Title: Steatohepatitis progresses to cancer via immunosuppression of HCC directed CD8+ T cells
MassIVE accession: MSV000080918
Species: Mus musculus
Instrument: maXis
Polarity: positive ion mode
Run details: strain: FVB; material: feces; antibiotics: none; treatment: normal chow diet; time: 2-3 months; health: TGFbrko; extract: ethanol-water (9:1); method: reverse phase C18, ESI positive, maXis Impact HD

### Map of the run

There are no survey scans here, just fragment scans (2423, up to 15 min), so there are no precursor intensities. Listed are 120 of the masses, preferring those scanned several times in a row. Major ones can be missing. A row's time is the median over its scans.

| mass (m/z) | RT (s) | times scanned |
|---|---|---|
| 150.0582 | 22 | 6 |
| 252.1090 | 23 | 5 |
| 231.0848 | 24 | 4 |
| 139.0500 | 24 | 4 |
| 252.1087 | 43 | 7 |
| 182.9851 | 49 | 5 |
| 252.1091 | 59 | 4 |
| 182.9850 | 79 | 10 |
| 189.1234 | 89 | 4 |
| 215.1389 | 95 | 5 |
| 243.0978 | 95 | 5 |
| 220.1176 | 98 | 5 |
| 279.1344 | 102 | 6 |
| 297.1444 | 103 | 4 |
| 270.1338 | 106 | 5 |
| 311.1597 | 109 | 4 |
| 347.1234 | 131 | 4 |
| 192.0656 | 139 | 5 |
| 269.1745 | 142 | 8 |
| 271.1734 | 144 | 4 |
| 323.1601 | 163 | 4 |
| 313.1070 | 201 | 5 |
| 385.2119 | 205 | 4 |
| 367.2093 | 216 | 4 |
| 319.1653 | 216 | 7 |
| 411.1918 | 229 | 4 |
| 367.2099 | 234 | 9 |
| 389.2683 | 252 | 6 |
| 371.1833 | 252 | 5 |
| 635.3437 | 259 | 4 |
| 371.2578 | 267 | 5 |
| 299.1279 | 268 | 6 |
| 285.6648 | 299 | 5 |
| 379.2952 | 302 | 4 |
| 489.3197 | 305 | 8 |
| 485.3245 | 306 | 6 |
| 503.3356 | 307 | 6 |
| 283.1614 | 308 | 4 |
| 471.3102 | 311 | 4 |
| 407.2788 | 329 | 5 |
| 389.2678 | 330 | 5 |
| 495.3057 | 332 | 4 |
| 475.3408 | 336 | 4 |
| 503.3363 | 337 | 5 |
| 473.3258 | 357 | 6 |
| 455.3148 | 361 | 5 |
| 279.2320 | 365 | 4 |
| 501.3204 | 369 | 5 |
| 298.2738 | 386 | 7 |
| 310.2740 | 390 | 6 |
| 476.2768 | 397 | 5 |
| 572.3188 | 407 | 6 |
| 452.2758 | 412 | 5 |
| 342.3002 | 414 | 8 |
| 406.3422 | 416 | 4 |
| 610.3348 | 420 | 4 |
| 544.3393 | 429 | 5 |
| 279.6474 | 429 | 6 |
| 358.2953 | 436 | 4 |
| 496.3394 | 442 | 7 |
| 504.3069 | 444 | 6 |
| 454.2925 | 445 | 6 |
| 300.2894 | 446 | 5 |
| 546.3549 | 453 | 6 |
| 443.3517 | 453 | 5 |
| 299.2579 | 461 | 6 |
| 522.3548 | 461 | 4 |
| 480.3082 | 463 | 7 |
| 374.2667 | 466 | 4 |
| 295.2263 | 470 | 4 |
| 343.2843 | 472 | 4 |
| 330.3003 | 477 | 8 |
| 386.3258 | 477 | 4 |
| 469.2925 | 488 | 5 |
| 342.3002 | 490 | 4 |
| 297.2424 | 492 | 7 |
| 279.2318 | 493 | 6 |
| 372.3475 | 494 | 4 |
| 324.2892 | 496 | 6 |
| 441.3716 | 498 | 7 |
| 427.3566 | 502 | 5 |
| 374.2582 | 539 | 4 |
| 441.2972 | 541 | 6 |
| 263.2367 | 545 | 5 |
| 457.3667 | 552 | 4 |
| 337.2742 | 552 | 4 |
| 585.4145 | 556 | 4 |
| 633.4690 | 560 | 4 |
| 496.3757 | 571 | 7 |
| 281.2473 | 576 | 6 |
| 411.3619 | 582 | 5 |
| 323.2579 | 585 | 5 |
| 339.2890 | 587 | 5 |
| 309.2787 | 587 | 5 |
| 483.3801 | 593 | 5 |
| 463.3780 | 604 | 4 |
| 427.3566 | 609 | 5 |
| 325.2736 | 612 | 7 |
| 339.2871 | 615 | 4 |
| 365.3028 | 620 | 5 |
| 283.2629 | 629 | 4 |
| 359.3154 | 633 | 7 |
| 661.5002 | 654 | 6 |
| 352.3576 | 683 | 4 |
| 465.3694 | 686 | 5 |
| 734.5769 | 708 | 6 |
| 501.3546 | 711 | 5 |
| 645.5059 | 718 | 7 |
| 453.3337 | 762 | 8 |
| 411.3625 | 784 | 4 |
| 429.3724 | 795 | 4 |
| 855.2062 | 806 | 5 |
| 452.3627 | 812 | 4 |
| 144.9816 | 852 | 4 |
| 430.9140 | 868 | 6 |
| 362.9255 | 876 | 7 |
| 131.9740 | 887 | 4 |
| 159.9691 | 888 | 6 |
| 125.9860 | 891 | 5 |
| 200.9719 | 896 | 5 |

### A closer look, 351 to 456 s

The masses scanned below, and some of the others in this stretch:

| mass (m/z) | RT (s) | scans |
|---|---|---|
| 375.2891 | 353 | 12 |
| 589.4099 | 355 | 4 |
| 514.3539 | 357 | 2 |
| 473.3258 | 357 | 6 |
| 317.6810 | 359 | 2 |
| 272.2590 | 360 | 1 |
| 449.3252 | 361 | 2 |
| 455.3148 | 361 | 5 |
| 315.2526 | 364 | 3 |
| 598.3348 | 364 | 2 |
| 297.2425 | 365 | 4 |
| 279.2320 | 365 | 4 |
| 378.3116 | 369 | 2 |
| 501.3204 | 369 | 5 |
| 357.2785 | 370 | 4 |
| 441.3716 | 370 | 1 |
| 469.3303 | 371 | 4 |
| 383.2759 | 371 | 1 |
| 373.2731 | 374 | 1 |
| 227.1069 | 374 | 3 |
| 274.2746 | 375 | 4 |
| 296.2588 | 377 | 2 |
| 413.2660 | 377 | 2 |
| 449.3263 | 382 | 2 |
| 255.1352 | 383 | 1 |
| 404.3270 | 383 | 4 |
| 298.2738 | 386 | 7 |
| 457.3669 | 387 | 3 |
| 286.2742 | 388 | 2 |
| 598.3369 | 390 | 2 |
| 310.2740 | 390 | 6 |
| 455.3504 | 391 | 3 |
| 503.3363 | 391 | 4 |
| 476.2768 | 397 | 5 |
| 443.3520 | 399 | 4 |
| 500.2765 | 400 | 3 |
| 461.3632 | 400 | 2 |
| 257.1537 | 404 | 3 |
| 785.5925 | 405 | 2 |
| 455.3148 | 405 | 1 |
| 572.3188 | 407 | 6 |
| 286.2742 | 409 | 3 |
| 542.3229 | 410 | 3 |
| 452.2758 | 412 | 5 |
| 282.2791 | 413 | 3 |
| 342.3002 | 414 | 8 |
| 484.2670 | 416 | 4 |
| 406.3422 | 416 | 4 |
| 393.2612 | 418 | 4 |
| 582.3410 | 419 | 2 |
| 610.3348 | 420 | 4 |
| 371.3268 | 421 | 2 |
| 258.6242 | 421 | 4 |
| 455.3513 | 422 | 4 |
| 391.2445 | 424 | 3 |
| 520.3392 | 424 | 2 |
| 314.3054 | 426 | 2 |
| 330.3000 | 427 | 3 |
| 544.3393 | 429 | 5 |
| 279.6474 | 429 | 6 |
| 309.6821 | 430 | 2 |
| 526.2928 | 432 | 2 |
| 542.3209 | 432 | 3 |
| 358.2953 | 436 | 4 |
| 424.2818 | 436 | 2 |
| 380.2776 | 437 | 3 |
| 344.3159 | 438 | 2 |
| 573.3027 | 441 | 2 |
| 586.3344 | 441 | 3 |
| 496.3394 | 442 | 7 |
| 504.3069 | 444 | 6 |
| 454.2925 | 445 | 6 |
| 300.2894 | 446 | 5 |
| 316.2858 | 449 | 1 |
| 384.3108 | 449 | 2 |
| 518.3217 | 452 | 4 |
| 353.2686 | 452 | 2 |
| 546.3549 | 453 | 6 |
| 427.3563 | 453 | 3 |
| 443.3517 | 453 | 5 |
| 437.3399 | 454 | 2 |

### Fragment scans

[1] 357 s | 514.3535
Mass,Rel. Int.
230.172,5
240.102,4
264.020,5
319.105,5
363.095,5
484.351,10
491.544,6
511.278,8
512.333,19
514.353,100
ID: Ion formula probably C31H48NO5+. Another ion of the same compound would help confirm this.

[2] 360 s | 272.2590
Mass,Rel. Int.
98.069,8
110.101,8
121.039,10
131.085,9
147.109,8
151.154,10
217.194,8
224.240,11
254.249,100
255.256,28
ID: Composition C16H34NO2+; not identified further. This scan alone may not settle the call.

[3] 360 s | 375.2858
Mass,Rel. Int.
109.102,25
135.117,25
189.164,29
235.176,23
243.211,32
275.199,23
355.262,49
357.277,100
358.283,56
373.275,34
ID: Small ions: 135.117 C10H15+.

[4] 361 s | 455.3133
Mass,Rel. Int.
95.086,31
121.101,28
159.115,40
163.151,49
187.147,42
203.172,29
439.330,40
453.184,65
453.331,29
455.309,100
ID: Small ions: 121.101 C9H13+, 95.086 C7H11+.

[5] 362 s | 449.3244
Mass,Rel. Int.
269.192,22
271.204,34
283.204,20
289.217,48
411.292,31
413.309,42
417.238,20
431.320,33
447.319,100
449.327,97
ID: Ion formula probably C27H45O5+. This scan alone may not settle the call.

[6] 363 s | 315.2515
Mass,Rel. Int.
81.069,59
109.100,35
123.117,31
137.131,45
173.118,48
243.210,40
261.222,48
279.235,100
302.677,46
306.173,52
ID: Composition C18H35O4+; not identified further. This scan alone may not settle the call.

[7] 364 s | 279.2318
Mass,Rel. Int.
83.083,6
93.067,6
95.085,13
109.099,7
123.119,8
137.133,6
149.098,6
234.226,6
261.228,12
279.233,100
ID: Small ions: 137.133 C10H17+, 95.085 C7H11+.

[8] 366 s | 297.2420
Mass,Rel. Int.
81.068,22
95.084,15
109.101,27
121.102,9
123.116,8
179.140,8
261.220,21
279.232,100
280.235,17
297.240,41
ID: Composition C18H33O3+; not identified further. This scan alone may not settle the call.
Annotated peaks: 297.240 = C18H33O3+ (precursor); 279.232 = C18H31O2+ (loss of H2O); 261.220 = C18H29O+ (loss of 2 H2O); 123.116 = C9H15+ (loss of C9H18O3); 121.102 = C9H13+ (loss of C9H20O3); 109.101 = C8H13+ (loss of C10H20O3)

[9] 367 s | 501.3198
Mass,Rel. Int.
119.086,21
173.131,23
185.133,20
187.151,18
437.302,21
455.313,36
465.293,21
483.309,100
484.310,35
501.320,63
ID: Composition C30H45O6+; not identified further. This scan alone may not settle the call.

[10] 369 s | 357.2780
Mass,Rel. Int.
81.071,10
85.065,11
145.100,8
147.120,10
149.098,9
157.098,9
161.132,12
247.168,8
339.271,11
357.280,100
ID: Composition C24H37O2+; not identified further.

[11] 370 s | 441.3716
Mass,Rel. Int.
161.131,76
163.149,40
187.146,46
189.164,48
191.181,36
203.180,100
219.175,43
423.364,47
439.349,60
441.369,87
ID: No annotation.

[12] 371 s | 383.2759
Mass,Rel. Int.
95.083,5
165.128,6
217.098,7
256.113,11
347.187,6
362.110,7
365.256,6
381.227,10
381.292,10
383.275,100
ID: Composition C20H40NaO5+; not identified further. Another ion of the same compound would help confirm this.

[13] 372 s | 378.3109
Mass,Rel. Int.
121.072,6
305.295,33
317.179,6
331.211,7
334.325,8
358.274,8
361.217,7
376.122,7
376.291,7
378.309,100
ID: Composition C22H40N3O2+; not identified further. This scan alone may not settle the call.

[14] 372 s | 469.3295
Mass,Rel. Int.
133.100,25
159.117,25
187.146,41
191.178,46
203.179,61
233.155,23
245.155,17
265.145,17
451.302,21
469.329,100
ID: Ion formula probably C30H45O4+.

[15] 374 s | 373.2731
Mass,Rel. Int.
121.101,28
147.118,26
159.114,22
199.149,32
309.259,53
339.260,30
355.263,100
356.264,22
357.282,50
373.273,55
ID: Composition C24H37O3+; not identified further.

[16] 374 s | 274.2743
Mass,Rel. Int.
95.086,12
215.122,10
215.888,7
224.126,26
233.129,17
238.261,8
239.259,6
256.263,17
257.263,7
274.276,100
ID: Neutral losses: H2O to 256.263.

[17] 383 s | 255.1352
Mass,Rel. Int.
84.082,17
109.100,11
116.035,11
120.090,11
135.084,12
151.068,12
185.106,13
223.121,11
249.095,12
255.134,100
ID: Ion formula probably C12H19N2O4+. This scan alone may not settle the call.

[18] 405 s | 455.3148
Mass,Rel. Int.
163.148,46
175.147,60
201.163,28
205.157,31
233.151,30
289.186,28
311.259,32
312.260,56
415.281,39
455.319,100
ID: Small ions: 163.148 C12H19+.

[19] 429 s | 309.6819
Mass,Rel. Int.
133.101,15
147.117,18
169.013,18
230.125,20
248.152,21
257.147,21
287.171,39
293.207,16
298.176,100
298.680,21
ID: No annotation.

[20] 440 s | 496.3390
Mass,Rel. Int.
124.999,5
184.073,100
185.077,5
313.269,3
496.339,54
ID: Composition C24H51NO7P+; not identified further. Likely class: Glycerophospholipids.
Annotated peaks: 496.339 = C24H51NO7P+ (precursor); 184.073 = C5H15NO4P+; 124.999 = C2H6O4P+

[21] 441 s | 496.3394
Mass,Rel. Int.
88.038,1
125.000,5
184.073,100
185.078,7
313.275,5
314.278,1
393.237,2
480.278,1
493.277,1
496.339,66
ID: Composition C24H51NO7P+; not identified further. Likely class: Glycerophospholipids.
Annotated peaks: 496.339 = C24H51NO7P+ (precursor); 313.275 = C19H37O3+ (loss of C5H14NO4P); 184.073 = C5H15NO4P+; 125.000 = C2H6O4P+

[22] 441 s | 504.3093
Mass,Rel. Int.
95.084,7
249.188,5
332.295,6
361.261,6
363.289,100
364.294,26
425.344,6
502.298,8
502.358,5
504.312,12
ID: LPE 20:3, C25H46NO7P, [M+H]+; lysophosphatidylethanolamine by its class-specific fragments.
Annotated peaks: 504.312 = C25H47NO7P+ (precursor); 363.289 = C23H39O3+ (loss of C2H8NO4P); 332.295 = C22H38NO+ (loss of C3H9O6P)

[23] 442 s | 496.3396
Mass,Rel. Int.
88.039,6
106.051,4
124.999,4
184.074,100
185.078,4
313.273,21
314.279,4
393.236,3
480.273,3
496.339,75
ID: Composition C24H51NO7P+; not identified further.
Annotated peaks: 496.339 = C24H51NO7P+ (precursor); 313.273 = C19H37O3+ (loss of C5H14NO4P); 184.074 = C5H15NO4P+; 88.039 = C3H6NO2+

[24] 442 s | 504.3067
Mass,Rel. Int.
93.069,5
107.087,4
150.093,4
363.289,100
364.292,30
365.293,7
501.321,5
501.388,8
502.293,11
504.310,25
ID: lysophosphatidylethanolamine; LPE 20:3; C25H46NO7P; [M+H]+.
Annotated peaks: 504.310 = C25H47NO7P+ (precursor); 363.289 = C23H39O3+ (loss of C2H8NO4P); 93.069 = C7H9+

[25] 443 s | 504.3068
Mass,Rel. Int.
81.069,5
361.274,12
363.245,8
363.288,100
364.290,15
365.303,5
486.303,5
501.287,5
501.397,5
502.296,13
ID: [M+H]+ of LPE 20:3, C25H46NO7P (rule-based lipid annotation). The chain is known only by its carbons and double bonds.
Annotated peaks: 365.303 = C23H41O3+ (loss of C2H6NO4P); 363.288 = C23H39O3+ (loss of C2H8NO4P); 361.274 = C23H37O3+

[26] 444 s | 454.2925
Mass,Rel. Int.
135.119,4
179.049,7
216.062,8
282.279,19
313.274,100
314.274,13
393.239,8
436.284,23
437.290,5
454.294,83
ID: [M+H]+ of LPE 16:0, C21H44NO7P (rule-based lipid annotation). Branching and the place of the chain on the backbone are not determined.
Annotated peaks: 454.294 = C21H45NO7P+ (precursor); 393.239 = C19H38O6P+ (loss of C2H7NO); 313.274 = C19H37O3+ (loss of C2H8NO4P); 282.279 = C18H36NO+ (loss of C3H9O6P); 216.062 = C5H15NO6P+

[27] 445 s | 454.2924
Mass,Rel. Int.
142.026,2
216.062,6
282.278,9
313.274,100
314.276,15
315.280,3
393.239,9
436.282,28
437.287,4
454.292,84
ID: Lipid: LPE 16:0 (C21H44NO7P, [M+H]+). Branching and the place of the chain on the backbone are not determined.
Annotated peaks: 454.292 = C21H45NO7P+ (precursor); 436.282 = C21H43NO6P+ (loss of H2O); 393.239 = C19H38O6P+ (loss of C2H7NO); 313.274 = C19H37O3+ (loss of C2H8NO4P); 282.278 = C18H36NO+ (loss of C3H9O6P); 216.062 = C5H15NO6P+

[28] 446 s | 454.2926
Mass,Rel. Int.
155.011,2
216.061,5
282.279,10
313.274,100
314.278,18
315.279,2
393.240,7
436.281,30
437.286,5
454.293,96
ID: lysophosphatidylethanolamine; LPE 16:0; C21H44NO7P; [M+H]+. Branching and the place of the chain on the backbone are not determined.
Annotated peaks: 454.293 = C21H45NO7P+ (precursor); 436.281 = C21H43NO6P+ (loss of H2O); 393.240 = C19H38O6P+ (loss of C2H7NO); 313.274 = C19H37O3+ (loss of C2H8NO4P); 282.279 = C18H36NO+ (loss of C3H9O6P)

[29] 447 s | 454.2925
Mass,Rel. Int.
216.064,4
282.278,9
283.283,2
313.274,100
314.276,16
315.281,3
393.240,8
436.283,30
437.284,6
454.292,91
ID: LPE 16:0, C21H44NO7P, [M+H]+; lysophosphatidylethanolamine by its class-specific fragments. The spectrum gives chain length, not branching or attachment site.
Annotated peaks: 454.292 = C21H45NO7P+ (precursor); 436.283 = C21H43NO6P+ (loss of H2O); 393.240 = C19H38O6P+ (loss of C2H7NO); 313.274 = C19H37O3+ (loss of C2H8NO4P); 282.278 = C18H36NO+ (loss of C3H9O6P)

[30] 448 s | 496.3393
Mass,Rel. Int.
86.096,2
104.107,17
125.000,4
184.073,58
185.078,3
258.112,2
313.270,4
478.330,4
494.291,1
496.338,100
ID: Fragments are those of a lysophosphatidylcholine. Mass fits LPC 16:0, C24H50NO7P, as [M+H]+.
Annotated peaks: 496.338 = C24H51NO7P+ (precursor); 478.330 = C24H49NO6P+ (loss of H2O); 184.073 = C5H15NO4P+; 125.000 = C2H6O4P+; 104.107 = C5H14NO+

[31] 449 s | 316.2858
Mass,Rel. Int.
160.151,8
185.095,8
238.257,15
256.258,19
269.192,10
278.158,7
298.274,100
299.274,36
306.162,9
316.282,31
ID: C18H38NO3+; most likely C18H37NO3 as [M+H]+. No structure assigned. This scan alone may not settle the call.
Annotated peaks: 316.282 = C18H38NO3+ (precursor); 298.274 = C18H36NO2+ (loss of H2O)

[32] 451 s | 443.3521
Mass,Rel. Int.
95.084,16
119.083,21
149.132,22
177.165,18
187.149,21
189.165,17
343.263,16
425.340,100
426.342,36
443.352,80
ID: Composition C29H47O3+; not identified further.
Annotated peaks: 443.352 = C29H47O3+ (precursor); 425.340 = C29H45O2+ (loss of H2O); 343.263 = C23H35O2+ (loss of C6H12O); 187.149 = C14H19+; 149.132 = C11H17+

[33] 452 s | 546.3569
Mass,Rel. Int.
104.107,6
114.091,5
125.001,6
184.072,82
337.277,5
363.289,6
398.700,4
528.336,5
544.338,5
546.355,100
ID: Fragments are those of a lysophosphatidylcholine. Mass fits LPC 20:3, C28H52NO7P, as [M+H]+. The chain is known only by its carbons and double bonds.
Annotated peaks: 546.355 = C28H53NO7P+ (precursor); 363.289 = C23H39O3+ (loss of C5H14NO4P); 184.072 = C5H15NO4P+; 114.091 = C6H12NO+; 104.107 = C5H14NO+

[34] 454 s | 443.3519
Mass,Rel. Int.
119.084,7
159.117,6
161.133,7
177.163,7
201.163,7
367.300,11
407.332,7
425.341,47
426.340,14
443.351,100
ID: Composition C29H47O3+; not identified further.
Annotated peaks: 443.351 = C29H47O3+ (precursor); 425.341 = C29H45O2+ (loss of H2O); 407.332 = C29H43O+ (loss of 2 H2O); 367.300 = C26H39O+ (loss of C3H8O2); 201.163 = C15H21+; 177.163 = C13H21+; 161.133 = C12H17+; 159.117 = C12H15+

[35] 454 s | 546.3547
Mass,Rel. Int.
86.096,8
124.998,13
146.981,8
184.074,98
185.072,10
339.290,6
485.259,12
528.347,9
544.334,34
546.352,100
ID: C28H53NO7P+; most likely C28H52NO7P as [M+H]+. No structure assigned.
Annotated peaks: 546.352 = C28H53NO7P+ (precursor); 339.290 = C21H39O3+; 184.074 = C5H15NO4P+; 86.096 = C5H12N+

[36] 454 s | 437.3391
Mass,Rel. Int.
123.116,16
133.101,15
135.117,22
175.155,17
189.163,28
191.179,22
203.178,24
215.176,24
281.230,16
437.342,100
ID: Composition C30H45O2+; not identified further. This scan alone may not settle the call.

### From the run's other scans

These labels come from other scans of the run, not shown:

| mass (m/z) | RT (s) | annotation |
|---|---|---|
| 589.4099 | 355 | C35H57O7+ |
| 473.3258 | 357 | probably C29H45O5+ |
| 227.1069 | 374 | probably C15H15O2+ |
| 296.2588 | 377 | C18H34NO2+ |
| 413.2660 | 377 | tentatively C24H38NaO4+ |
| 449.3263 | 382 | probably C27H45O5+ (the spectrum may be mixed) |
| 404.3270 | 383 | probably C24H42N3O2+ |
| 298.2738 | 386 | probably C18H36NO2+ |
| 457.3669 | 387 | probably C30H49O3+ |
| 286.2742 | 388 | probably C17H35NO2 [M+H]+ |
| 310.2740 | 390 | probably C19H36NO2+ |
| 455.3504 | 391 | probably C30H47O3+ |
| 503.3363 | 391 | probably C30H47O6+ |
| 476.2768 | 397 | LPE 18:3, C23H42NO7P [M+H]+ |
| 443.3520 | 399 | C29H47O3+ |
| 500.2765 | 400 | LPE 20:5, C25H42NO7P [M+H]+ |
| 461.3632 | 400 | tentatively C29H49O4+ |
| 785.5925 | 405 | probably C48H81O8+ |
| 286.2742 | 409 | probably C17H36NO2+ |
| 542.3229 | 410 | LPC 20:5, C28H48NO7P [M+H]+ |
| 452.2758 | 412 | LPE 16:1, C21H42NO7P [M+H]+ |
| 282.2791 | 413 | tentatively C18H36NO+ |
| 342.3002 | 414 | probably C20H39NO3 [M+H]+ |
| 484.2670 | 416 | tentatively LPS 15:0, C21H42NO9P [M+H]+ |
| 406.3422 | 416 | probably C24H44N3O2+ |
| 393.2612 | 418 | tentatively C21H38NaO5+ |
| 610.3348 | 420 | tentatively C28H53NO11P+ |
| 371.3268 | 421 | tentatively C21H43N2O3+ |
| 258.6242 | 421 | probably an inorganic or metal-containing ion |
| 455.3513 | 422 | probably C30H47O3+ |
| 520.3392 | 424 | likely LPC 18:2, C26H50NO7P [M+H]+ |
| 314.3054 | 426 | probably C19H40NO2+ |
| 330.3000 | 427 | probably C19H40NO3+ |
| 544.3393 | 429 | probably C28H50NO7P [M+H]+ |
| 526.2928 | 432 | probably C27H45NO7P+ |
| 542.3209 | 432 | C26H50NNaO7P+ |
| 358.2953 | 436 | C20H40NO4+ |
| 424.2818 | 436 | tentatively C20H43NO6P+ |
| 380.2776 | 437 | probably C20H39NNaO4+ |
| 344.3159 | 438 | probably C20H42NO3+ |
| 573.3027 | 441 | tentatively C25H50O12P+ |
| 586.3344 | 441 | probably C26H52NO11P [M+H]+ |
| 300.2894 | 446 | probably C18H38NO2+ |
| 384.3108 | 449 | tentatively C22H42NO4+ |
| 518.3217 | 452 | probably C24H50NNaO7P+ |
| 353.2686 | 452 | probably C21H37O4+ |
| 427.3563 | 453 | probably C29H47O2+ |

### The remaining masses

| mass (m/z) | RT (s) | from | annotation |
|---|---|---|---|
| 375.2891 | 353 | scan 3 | unknown |
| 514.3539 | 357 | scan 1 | tentatively C31H48NO5+ |
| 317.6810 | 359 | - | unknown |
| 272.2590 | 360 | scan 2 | probably C16H34NO2+ |
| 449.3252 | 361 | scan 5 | tentatively C27H45O5+ |
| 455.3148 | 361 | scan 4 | unknown |
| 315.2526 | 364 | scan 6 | probably C18H35O4+ |
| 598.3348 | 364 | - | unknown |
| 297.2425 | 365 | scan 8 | probably C18H33O3+ |
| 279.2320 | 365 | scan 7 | unknown |
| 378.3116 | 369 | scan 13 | probably C22H40N3O2+ |
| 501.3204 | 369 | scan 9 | probably C30H45O6+ |
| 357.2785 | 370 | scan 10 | probably C24H37O2+ |
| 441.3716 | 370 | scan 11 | unknown |
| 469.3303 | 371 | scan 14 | tentatively C30H45O4+ |
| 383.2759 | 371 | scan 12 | probably C20H40NaO5+ |
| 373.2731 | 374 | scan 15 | probably C24H37O3+ |
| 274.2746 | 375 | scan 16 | unknown |
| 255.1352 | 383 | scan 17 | tentatively C12H19N2O4+ |
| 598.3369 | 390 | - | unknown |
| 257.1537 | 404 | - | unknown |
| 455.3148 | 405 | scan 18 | unknown |
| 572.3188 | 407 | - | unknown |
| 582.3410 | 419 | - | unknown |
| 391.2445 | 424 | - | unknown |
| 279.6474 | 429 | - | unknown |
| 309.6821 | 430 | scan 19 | unknown |
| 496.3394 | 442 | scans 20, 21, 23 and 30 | LPC 16:0, C24H50NO7P [M+H]+ |
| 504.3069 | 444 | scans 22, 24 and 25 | LPE 20:3, C25H46NO7P [M+H]+ |
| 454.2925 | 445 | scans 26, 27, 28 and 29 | LPE 16:0, C21H44NO7P [M+H]+ |
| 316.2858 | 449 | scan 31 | probably C18H37NO3 [M+H]+ |
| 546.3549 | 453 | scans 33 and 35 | LPC 20:3, C28H52NO7P [M+H]+ |
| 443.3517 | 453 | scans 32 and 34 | C29H47O3+ |
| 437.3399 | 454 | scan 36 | probably C30H45O2+ |